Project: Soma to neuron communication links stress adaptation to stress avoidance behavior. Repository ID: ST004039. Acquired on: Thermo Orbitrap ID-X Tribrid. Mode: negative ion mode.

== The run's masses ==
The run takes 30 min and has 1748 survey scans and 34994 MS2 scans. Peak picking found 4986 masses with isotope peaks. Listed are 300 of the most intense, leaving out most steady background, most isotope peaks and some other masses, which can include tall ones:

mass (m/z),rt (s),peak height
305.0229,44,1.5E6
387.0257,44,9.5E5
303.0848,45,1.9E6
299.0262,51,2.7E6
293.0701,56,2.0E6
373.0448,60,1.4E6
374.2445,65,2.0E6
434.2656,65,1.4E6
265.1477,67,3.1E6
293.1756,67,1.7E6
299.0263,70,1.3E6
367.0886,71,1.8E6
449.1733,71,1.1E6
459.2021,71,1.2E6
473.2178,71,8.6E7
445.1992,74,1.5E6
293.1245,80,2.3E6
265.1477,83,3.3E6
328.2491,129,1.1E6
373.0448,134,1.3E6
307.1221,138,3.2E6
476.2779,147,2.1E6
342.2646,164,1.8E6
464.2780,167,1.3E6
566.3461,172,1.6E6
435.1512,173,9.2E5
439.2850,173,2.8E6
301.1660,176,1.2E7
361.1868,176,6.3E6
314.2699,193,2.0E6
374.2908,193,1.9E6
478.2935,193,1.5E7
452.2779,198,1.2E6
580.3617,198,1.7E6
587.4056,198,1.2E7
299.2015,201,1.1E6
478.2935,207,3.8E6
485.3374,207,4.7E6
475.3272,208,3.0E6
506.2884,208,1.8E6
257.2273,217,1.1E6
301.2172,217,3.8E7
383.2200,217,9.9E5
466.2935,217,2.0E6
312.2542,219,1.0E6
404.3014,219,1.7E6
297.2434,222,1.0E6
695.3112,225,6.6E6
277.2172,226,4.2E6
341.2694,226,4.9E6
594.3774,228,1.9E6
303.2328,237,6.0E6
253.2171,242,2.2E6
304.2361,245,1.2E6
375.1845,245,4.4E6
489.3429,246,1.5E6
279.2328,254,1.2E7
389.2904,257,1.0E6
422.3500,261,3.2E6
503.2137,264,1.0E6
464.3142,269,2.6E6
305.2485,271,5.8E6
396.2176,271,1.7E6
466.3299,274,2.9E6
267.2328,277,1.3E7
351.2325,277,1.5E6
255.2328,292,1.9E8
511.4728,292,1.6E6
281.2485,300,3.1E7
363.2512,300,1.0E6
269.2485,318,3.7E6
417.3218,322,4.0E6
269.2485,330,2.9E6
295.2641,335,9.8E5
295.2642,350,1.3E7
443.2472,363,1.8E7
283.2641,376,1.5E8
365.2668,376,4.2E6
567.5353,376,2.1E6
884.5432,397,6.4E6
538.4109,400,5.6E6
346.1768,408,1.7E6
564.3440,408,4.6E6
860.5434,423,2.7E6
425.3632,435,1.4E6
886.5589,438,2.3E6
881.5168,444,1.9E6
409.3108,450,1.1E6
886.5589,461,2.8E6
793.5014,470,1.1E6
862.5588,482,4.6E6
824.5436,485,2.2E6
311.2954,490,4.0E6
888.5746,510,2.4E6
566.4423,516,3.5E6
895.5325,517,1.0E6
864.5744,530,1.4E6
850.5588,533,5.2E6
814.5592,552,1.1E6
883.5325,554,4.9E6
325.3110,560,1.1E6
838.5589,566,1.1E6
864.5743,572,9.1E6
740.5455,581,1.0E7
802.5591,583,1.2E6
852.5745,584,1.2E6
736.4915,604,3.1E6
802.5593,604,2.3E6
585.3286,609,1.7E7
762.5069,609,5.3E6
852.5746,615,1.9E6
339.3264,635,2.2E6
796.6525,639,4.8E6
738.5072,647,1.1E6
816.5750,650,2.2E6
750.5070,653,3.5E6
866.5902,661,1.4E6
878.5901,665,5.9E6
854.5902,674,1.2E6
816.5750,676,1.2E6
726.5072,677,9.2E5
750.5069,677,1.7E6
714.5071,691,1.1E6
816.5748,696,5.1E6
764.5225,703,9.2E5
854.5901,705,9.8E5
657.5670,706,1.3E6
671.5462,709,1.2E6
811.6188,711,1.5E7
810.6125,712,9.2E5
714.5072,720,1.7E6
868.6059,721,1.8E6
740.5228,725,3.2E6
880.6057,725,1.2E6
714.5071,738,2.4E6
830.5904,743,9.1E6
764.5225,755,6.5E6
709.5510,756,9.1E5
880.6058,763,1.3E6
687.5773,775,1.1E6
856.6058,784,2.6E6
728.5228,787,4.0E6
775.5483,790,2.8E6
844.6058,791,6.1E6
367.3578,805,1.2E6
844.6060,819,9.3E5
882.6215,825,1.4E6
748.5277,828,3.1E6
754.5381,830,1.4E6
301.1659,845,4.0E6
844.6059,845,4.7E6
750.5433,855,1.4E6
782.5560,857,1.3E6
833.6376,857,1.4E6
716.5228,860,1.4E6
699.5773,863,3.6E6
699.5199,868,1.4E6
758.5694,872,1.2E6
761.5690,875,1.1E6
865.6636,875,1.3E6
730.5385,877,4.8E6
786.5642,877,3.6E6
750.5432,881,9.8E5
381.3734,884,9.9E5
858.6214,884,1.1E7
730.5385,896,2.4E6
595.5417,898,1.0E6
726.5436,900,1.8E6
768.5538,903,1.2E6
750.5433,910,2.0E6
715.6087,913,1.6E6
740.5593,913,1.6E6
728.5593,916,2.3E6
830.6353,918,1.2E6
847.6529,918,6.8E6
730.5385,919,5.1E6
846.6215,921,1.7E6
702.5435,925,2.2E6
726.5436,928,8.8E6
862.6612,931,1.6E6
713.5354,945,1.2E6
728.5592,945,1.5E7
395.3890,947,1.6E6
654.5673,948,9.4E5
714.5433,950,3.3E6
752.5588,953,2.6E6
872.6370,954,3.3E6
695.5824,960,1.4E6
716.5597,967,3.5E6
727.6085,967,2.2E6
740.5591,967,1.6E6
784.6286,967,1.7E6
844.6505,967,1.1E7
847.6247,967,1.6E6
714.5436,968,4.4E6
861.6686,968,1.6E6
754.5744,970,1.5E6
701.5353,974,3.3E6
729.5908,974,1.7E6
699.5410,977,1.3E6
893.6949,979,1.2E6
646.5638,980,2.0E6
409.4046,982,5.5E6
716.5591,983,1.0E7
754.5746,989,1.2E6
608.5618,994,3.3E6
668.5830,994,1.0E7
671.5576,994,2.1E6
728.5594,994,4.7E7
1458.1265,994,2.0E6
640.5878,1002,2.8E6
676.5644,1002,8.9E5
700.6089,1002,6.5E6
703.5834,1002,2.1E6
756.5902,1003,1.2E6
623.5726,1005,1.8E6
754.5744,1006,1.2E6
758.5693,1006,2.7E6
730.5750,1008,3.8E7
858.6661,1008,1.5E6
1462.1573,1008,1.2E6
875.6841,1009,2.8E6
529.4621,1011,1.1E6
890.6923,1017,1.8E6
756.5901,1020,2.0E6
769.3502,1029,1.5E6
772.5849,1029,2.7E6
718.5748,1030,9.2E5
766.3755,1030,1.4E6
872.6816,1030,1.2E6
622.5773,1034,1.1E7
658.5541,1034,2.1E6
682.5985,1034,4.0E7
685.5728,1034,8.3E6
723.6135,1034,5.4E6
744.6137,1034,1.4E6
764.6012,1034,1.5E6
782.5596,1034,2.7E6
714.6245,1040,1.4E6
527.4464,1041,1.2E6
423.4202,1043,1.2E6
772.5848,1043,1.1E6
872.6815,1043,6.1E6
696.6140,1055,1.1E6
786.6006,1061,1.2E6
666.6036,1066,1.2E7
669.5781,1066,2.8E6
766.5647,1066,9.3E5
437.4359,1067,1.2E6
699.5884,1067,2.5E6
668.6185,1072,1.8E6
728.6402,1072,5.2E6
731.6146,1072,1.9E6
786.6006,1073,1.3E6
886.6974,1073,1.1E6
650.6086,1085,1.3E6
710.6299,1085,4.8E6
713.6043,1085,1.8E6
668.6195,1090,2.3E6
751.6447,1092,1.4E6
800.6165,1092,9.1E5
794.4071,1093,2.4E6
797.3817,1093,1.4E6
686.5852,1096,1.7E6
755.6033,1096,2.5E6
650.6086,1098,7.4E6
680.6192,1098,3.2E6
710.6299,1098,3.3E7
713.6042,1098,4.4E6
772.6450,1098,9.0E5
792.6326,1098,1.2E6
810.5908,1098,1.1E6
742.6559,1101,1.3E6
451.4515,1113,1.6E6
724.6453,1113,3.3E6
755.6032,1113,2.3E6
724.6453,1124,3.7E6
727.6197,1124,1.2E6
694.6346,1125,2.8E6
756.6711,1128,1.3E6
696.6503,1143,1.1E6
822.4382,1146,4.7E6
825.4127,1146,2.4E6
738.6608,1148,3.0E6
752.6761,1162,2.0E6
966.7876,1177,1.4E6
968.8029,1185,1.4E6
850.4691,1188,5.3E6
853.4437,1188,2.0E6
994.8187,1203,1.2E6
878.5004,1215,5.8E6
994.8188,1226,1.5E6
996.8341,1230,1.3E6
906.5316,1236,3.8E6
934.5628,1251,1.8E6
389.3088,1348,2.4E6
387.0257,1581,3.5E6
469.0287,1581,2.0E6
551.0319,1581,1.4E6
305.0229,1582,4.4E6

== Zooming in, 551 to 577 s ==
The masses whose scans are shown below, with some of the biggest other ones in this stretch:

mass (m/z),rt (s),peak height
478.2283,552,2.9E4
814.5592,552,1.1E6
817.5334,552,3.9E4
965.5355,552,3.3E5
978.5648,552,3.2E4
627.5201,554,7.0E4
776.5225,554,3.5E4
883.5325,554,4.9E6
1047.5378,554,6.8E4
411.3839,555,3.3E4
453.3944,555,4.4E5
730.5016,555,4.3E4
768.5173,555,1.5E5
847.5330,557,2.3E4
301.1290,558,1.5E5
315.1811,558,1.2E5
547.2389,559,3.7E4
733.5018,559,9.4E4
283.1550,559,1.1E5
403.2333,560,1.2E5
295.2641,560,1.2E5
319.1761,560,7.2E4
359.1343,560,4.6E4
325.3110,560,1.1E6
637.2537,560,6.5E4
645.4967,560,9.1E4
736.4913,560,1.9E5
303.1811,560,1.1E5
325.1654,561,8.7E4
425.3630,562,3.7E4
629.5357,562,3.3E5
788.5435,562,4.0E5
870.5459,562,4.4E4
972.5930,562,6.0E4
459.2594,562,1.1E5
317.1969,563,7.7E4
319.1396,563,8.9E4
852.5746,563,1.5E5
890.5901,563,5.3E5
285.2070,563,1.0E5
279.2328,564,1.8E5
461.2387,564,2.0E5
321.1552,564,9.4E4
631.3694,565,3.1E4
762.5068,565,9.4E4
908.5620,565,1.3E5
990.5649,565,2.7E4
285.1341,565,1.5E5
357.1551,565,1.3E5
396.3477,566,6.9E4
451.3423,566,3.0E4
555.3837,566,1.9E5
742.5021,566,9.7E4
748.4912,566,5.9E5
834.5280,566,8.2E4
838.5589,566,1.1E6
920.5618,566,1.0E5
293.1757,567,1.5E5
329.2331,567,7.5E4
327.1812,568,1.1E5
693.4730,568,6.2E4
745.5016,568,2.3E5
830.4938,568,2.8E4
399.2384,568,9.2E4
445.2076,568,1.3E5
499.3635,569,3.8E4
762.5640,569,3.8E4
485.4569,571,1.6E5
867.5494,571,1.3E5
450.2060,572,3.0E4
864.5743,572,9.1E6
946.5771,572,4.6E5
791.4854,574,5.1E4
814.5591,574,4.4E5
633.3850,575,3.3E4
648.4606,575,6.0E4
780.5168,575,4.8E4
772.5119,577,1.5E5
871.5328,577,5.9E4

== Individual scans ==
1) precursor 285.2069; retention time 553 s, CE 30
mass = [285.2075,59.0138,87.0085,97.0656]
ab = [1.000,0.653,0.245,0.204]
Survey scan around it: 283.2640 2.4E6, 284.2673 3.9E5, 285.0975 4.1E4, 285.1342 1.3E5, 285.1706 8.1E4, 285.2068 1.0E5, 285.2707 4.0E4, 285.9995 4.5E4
Ion formula C16H29O4-; adduct and structure open.

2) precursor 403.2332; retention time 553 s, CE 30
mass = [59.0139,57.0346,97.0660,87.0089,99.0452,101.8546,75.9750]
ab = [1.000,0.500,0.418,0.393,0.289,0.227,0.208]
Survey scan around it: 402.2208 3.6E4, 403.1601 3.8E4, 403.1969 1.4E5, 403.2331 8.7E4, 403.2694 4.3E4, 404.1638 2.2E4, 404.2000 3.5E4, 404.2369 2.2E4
Ion formula C20H35O8-; adduct and structure open.

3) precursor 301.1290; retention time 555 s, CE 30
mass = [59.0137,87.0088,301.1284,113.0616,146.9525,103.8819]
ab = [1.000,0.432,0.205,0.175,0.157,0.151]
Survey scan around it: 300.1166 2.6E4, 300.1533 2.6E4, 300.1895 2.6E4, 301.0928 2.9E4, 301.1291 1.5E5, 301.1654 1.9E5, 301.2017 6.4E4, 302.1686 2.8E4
Ion formula C14H21O7-; adduct and structure open.

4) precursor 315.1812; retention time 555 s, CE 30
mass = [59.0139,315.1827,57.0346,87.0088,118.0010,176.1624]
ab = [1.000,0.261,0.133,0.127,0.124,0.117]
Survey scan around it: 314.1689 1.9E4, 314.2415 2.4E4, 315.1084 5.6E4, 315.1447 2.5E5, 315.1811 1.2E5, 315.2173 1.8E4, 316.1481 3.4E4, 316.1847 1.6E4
Ion formula C16H27O6-; adduct and structure open.

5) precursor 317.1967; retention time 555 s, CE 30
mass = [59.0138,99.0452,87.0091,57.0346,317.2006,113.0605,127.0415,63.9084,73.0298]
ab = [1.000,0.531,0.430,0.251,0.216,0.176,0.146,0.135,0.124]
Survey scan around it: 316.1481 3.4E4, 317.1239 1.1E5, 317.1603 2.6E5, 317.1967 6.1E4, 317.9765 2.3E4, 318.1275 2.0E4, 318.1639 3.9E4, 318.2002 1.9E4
Ion formula C16H29O6-; adduct and structure open.

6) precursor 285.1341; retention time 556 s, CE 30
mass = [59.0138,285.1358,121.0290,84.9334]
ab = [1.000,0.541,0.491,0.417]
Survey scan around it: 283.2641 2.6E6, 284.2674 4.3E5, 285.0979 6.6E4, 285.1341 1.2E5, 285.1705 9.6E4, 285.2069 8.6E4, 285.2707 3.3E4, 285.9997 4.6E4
Ion formula probably C14H21O6-. The spectrum may be mixed.

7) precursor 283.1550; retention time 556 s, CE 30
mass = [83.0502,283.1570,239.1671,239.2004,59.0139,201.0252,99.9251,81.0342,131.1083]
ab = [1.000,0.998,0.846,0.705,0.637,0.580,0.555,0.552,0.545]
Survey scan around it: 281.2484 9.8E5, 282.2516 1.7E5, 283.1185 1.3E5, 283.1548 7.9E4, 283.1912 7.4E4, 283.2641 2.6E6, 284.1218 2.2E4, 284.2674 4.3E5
Ion formula probably C15H23O5-. The spectrum may be mixed.

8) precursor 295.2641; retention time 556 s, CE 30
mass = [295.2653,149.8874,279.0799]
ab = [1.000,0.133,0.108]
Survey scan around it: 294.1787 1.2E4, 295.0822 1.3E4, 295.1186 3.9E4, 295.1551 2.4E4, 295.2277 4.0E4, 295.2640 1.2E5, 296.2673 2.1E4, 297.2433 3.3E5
Ion formula probably C19H35O2-. This scan alone may not settle the call.

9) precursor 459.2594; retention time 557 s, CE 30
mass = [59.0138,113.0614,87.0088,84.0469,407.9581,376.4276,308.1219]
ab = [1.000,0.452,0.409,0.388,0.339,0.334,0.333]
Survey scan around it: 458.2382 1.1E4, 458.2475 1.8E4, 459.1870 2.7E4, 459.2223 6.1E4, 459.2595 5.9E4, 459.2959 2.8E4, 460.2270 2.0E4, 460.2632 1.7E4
Ion formula probably C23H39O9-. This scan alone may not settle the call. The spectrum may be mixed.

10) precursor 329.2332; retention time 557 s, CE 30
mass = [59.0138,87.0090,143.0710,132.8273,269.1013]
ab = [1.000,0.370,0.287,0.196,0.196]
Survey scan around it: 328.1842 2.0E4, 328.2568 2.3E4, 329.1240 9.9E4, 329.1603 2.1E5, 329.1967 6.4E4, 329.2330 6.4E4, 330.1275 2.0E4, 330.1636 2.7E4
Ion formula probably C18H33O5-. The spectrum may be mixed.

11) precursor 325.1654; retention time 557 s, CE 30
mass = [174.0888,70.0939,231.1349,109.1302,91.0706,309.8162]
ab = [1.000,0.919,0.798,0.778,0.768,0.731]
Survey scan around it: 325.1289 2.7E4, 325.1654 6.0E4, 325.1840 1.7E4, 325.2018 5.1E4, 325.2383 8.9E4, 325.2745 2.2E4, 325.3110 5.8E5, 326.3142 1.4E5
Ion formula probably C17H25O6-. This ion alone may not settle the call. The spectrum may be mixed.

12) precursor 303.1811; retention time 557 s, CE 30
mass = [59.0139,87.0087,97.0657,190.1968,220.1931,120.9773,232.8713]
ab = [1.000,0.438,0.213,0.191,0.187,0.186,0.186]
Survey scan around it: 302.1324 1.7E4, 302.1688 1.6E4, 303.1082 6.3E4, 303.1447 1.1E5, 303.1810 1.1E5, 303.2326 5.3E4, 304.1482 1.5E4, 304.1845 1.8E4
Ion formula probably C15H27O6-. The spectrum may be mixed.

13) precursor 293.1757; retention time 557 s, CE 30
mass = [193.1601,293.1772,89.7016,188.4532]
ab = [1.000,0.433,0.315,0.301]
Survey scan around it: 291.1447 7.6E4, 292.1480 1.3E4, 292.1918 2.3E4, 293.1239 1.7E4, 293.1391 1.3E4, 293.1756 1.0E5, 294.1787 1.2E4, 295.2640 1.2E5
Ion C17H25O4-, likely [M-H]- of C17H26O4; structure open. This scan alone may not settle the call.

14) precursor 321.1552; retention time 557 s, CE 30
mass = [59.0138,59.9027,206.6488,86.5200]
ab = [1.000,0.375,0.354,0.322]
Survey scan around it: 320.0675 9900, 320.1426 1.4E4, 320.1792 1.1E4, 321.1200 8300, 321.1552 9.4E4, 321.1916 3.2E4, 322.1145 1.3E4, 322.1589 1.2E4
Ion formula C14H25O8-; adduct and structure open. This scan alone may not settle the call. Some main peaks are unassigned, so the spectrum may be mixed.

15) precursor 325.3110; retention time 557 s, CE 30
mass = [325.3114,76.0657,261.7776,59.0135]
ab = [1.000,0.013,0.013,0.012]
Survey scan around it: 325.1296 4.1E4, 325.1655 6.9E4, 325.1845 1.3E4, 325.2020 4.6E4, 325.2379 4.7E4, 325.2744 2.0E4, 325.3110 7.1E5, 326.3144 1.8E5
Ion formula probably C21H41O2-. This scan alone may not settle the call.

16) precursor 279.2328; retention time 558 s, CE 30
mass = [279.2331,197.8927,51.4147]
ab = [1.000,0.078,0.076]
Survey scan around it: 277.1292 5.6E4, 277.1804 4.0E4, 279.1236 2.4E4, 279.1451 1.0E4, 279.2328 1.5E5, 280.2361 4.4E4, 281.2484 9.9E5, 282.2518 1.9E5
Ion formula probably C18H31O2-. This scan alone may not settle the call.

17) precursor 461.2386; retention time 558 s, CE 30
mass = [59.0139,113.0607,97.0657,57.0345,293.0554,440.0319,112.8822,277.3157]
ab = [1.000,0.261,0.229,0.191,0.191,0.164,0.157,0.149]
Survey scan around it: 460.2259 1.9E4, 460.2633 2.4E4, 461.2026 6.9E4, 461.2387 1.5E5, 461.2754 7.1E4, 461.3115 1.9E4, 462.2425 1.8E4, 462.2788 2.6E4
Ion formula probably C22H37O10-. The spectrum may be mixed.

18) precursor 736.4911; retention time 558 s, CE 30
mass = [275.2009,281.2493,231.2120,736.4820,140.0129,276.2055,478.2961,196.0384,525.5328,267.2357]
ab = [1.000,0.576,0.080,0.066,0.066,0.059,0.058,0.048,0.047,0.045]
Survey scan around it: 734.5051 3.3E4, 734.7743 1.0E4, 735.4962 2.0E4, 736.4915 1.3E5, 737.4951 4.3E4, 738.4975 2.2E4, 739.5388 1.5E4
Fragments are those of a phosphatidylethanolamine. Mass fits PE 18:1_18:4, C41H72NO8P, as [M-H]-.

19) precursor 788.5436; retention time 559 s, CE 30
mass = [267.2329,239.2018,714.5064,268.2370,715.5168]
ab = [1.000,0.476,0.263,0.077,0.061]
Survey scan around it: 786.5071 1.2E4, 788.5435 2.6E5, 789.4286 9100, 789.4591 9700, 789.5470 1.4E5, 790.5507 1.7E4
[M+CH3COO]- of PC 15:1_17:1, C40H76NO8P (rule-based lipid annotation).

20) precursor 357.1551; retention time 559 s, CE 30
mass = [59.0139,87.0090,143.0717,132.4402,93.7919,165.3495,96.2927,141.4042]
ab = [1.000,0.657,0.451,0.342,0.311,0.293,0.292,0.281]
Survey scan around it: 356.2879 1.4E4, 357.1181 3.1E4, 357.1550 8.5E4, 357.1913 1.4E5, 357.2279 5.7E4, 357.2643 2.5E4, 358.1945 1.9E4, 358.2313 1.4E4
Ion formula C17H25O8-; adduct and structure open. The spectrum may be mixed.

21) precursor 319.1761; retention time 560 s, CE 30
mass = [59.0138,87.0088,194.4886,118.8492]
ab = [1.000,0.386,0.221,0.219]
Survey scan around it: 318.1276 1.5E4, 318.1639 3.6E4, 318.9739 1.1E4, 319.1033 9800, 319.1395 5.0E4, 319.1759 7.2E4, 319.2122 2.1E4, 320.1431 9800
Ion formula probably C15H27O7-. The spectrum may be mixed.

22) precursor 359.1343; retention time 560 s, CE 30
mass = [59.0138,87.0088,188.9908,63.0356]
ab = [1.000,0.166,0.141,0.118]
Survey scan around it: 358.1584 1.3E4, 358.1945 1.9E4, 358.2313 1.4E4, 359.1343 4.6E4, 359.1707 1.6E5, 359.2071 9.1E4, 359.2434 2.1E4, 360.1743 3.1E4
Ion formula probably C16H23O9-. The spectrum may be mixed.

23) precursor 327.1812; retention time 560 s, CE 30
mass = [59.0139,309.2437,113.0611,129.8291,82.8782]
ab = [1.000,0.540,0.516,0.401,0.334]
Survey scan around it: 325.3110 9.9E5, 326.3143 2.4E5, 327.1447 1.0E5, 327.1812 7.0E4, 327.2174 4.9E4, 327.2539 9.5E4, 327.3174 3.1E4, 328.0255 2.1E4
Ion formula probably C17H27O6-. The spectrum may be mixed.

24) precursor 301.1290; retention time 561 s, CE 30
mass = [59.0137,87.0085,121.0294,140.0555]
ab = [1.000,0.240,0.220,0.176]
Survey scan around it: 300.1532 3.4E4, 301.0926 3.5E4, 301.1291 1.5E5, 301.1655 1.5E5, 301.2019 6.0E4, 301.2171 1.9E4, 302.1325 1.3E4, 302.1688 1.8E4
Ion formula probably C14H21O7-. This scan alone may not settle the call. The spectrum may be mixed.

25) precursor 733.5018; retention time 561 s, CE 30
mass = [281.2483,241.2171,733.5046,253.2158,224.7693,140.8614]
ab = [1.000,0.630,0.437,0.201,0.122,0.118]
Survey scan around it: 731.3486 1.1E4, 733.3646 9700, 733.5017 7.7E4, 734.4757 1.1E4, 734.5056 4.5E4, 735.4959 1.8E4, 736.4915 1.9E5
Ion C39H74O10P-, likely [M-H]- of C39H75O10P; structure open.

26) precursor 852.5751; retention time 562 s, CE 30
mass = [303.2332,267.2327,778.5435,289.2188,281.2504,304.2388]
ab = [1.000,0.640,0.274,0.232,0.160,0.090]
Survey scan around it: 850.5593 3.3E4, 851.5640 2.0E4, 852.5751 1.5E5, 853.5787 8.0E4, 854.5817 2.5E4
PC 17:1_20:4, C45H80NO8P, [M+CH3COO]-; phosphatidylcholine by its class-specific fragments.

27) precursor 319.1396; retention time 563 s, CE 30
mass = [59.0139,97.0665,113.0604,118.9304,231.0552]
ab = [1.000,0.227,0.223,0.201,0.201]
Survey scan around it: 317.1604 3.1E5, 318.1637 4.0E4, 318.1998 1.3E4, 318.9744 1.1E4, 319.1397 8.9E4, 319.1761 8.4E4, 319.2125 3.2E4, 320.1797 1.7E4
Ion formula C14H23O8-; adduct and structure open.

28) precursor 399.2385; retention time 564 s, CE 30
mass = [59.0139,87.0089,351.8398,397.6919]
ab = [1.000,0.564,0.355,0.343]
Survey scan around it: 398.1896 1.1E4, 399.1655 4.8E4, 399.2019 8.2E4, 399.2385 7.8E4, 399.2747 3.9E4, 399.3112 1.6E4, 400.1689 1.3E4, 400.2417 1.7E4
Ion formula C21H35O7-; adduct and structure open.

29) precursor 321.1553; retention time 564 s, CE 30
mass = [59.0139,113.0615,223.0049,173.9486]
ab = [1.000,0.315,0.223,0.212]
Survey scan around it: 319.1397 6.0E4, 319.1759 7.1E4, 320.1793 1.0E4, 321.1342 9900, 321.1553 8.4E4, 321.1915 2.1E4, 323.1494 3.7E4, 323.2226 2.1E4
Ion formula C14H25O8-; adduct and structure open.

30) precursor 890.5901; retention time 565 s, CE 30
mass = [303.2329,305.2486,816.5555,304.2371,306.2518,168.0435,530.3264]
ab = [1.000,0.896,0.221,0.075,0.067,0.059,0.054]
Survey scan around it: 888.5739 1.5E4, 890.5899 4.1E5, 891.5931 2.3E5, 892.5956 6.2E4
PC 20:3_20:4, C48H82NO8P, [M+CH3COO]-; phosphatidylcholine by its class-specific fragments.

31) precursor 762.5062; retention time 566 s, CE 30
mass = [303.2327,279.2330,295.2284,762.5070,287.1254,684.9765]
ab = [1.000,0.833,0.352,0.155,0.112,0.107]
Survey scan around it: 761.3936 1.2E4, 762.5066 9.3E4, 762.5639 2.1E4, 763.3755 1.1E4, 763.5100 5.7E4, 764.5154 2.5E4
Ion C43H73NO8P-, likely [M-H]- of C43H74NO8P; structure open. Likely class: Glycerophospholipids.

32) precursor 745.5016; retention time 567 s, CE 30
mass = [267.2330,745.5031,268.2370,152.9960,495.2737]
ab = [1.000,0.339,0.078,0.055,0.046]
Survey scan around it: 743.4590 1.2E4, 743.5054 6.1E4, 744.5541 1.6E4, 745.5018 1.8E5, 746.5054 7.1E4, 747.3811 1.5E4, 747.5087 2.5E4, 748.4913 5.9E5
The fragments point to phosphatidylglycerol (or its isomer BMP): PG 17:1_17:1, C40H75O10P, [M-H]-.

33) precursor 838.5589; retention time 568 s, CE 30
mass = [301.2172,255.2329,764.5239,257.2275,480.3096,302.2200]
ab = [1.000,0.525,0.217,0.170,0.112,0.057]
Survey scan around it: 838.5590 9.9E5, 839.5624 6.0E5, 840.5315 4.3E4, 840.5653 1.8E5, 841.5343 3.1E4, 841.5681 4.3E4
PC 16:0_20:5, C44H78NO8P, [M+CH3COO]-; phosphatidylcholine by its class-specific fragments.

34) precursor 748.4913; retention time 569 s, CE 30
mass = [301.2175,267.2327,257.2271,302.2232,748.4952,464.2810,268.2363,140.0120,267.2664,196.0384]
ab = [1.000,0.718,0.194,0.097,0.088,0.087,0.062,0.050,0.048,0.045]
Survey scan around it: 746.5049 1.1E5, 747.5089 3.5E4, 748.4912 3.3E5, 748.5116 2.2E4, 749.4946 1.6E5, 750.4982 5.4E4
Lipid: PE 17:1_20:5 (C42H72NO8P, [M-H]-).

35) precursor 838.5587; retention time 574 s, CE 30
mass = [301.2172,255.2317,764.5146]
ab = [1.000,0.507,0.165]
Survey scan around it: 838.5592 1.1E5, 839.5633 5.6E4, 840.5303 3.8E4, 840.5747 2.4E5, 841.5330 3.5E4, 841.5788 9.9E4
Ion formula C46H81NO10P-; adduct and structure open.

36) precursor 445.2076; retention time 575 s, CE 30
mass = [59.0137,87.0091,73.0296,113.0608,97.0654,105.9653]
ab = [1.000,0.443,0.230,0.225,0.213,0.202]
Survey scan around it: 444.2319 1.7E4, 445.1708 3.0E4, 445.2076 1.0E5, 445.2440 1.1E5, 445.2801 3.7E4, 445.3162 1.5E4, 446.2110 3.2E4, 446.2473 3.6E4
Ion formula C21H33O10-; adduct and structure open.

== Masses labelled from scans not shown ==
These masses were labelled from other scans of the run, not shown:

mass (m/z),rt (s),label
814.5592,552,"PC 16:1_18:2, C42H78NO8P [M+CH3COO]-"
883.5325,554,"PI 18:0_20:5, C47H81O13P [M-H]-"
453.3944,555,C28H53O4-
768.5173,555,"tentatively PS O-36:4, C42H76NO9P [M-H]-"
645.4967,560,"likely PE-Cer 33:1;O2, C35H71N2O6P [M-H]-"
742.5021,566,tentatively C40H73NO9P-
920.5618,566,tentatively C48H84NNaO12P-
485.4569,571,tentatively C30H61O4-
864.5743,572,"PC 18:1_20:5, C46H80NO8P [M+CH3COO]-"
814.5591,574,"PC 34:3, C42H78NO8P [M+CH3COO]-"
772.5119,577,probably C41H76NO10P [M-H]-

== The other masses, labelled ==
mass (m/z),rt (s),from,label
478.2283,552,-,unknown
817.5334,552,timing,probably [M+NO3]- of the molecule that gives 814.5592 (PC 16:1_18:2)
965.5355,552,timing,probably [M-H+CH3COONa]- of the molecule that gives 883.5325 (PI 18:0_20:5)
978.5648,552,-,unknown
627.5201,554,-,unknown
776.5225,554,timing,probably [M+Na-2H]- of the molecule that gives 814.5592 (PC 16:1_18:2)
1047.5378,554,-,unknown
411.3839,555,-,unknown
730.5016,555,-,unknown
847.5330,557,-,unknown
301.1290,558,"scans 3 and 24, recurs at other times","C14H21O7- (perhaps background, or a peak's tail)"
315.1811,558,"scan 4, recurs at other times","C16H27O6- (perhaps background, or a peak's tail)"
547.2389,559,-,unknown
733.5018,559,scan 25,probably C39H75O10P [M-H]-
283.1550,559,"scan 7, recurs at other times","tentatively C15H23O5- (the spectrum may be mixed) (perhaps background, or a peak's tail)"
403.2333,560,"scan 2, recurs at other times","C20H35O8- (perhaps background, or a peak's tail)"
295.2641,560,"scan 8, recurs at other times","tentatively C19H35O2- (perhaps background, or a peak's tail)"
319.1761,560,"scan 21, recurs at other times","tentatively C15H27O7- (the spectrum may be mixed) (perhaps background, or a peak's tail)"
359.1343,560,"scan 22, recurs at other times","tentatively C16H23O9- (the spectrum may be mixed) (perhaps background, or a peak's tail)"
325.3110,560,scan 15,tentatively C21H41O2-
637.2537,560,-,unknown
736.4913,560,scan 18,"PE 18:1_18:4, C41H72NO8P [M-H]-"
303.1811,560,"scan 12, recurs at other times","tentatively C15H27O6- (the spectrum may be mixed) (perhaps background, or a peak's tail)"
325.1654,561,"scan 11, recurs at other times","tentatively C17H25O6- (the spectrum may be mixed) (perhaps background, or a peak's tail)"
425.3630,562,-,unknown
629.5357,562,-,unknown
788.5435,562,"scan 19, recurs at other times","PC 15:1_17:1, C40H76NO8P [M+CH3COO]- (perhaps background, or a peak's tail)"
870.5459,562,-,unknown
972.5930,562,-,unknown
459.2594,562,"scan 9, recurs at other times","tentatively C23H39O9- (the spectrum may be mixed) (perhaps background, or a peak's tail)"
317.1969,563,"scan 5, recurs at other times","C16H29O6- (perhaps background, or a peak's tail)"
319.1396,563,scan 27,C14H23O8-
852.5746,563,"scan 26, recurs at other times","PC 17:1_20:4, C45H80NO8P [M+CH3COO]- (perhaps background, or a peak's tail)"
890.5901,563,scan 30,"PC 20:3_20:4, C48H82NO8P [M+CH3COO]-"
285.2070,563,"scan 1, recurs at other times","C16H29O4- (perhaps background, or a peak's tail)"
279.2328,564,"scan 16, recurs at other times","tentatively C18H31O2- (perhaps background, or a peak's tail)"
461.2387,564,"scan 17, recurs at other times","tentatively C22H37O10- (the spectrum may be mixed) (perhaps background, or a peak's tail)"
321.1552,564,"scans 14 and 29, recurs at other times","probably C14H25O8- (the spectrum may be mixed) (perhaps background, or a peak's tail)"
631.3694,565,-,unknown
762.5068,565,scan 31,probably C43H74NO8P [M-H]-
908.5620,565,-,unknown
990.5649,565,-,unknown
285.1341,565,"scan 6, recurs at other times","tentatively C14H21O6- (the spectrum may be mixed) (perhaps background, or a peak's tail)"
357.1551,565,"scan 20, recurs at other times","C17H25O8- (the spectrum may be mixed) (perhaps background, or a peak's tail)"
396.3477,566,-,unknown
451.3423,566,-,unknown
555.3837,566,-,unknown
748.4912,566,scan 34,"PE 17:1_20:5, C42H72NO8P [M-H]-"
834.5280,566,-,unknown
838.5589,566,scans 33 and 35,"PC 16:0_20:5, C44H78NO8P [M+CH3COO]-"
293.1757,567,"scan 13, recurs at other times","probably C17H26O4 [M-H]- (perhaps background, or a peak's tail)"
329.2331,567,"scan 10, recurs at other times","tentatively C18H33O5- (the spectrum may be mixed) (perhaps background, or a peak's tail)"
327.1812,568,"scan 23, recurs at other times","tentatively C17H27O6- (the spectrum may be mixed) (perhaps background, or a peak's tail)"
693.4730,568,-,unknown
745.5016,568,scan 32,"PG 17:1_17:1 or its isomer BMP, C40H75O10P [M-H]-"
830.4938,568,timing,probably [M-H+CH3COONa]- of the molecule that gives 748.4912 (PE 17:1_20:5)
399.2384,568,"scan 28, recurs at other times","C21H35O7- (perhaps background, or a peak's tail)"
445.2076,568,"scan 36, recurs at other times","C21H33O10- (perhaps background, or a peak's tail)"
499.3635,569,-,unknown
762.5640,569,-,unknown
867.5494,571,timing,probably [M+NO3]- of the molecule that gives 864.5743 (PC 18:1_20:5)
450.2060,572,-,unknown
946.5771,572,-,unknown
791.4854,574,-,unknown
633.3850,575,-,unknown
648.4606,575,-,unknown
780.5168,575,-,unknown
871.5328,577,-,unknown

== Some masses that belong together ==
- At 552 s, 3 masses probably come from one molecule, PC 16:1_18:2 (C42H78NO8P): 814.5592 [M+CH3COO]-, 817.5334 [M+NO3]- and 776.5225 [M+Na-2H]-.
- At 554 s, 2 masses probably come from one molecule, PI 18:0_20:5 (C47H81O13P): 883.5325 [M-H]- and 965.5355 [M-H+CH3COONa]-.
- At 566 s, 2 masses probably come from one molecule, PE 17:1_20:5 (C42H72NO8P): 748.4912 [M-H]- and 830.4938 [M-H+CH3COONa]-.
- At 572 s, 2 masses probably come from one molecule, PC 18:1_20:5 (C46H80NO8P): 864.5743 [M+CH3COO]- and 867.5494 [M+NO3]-.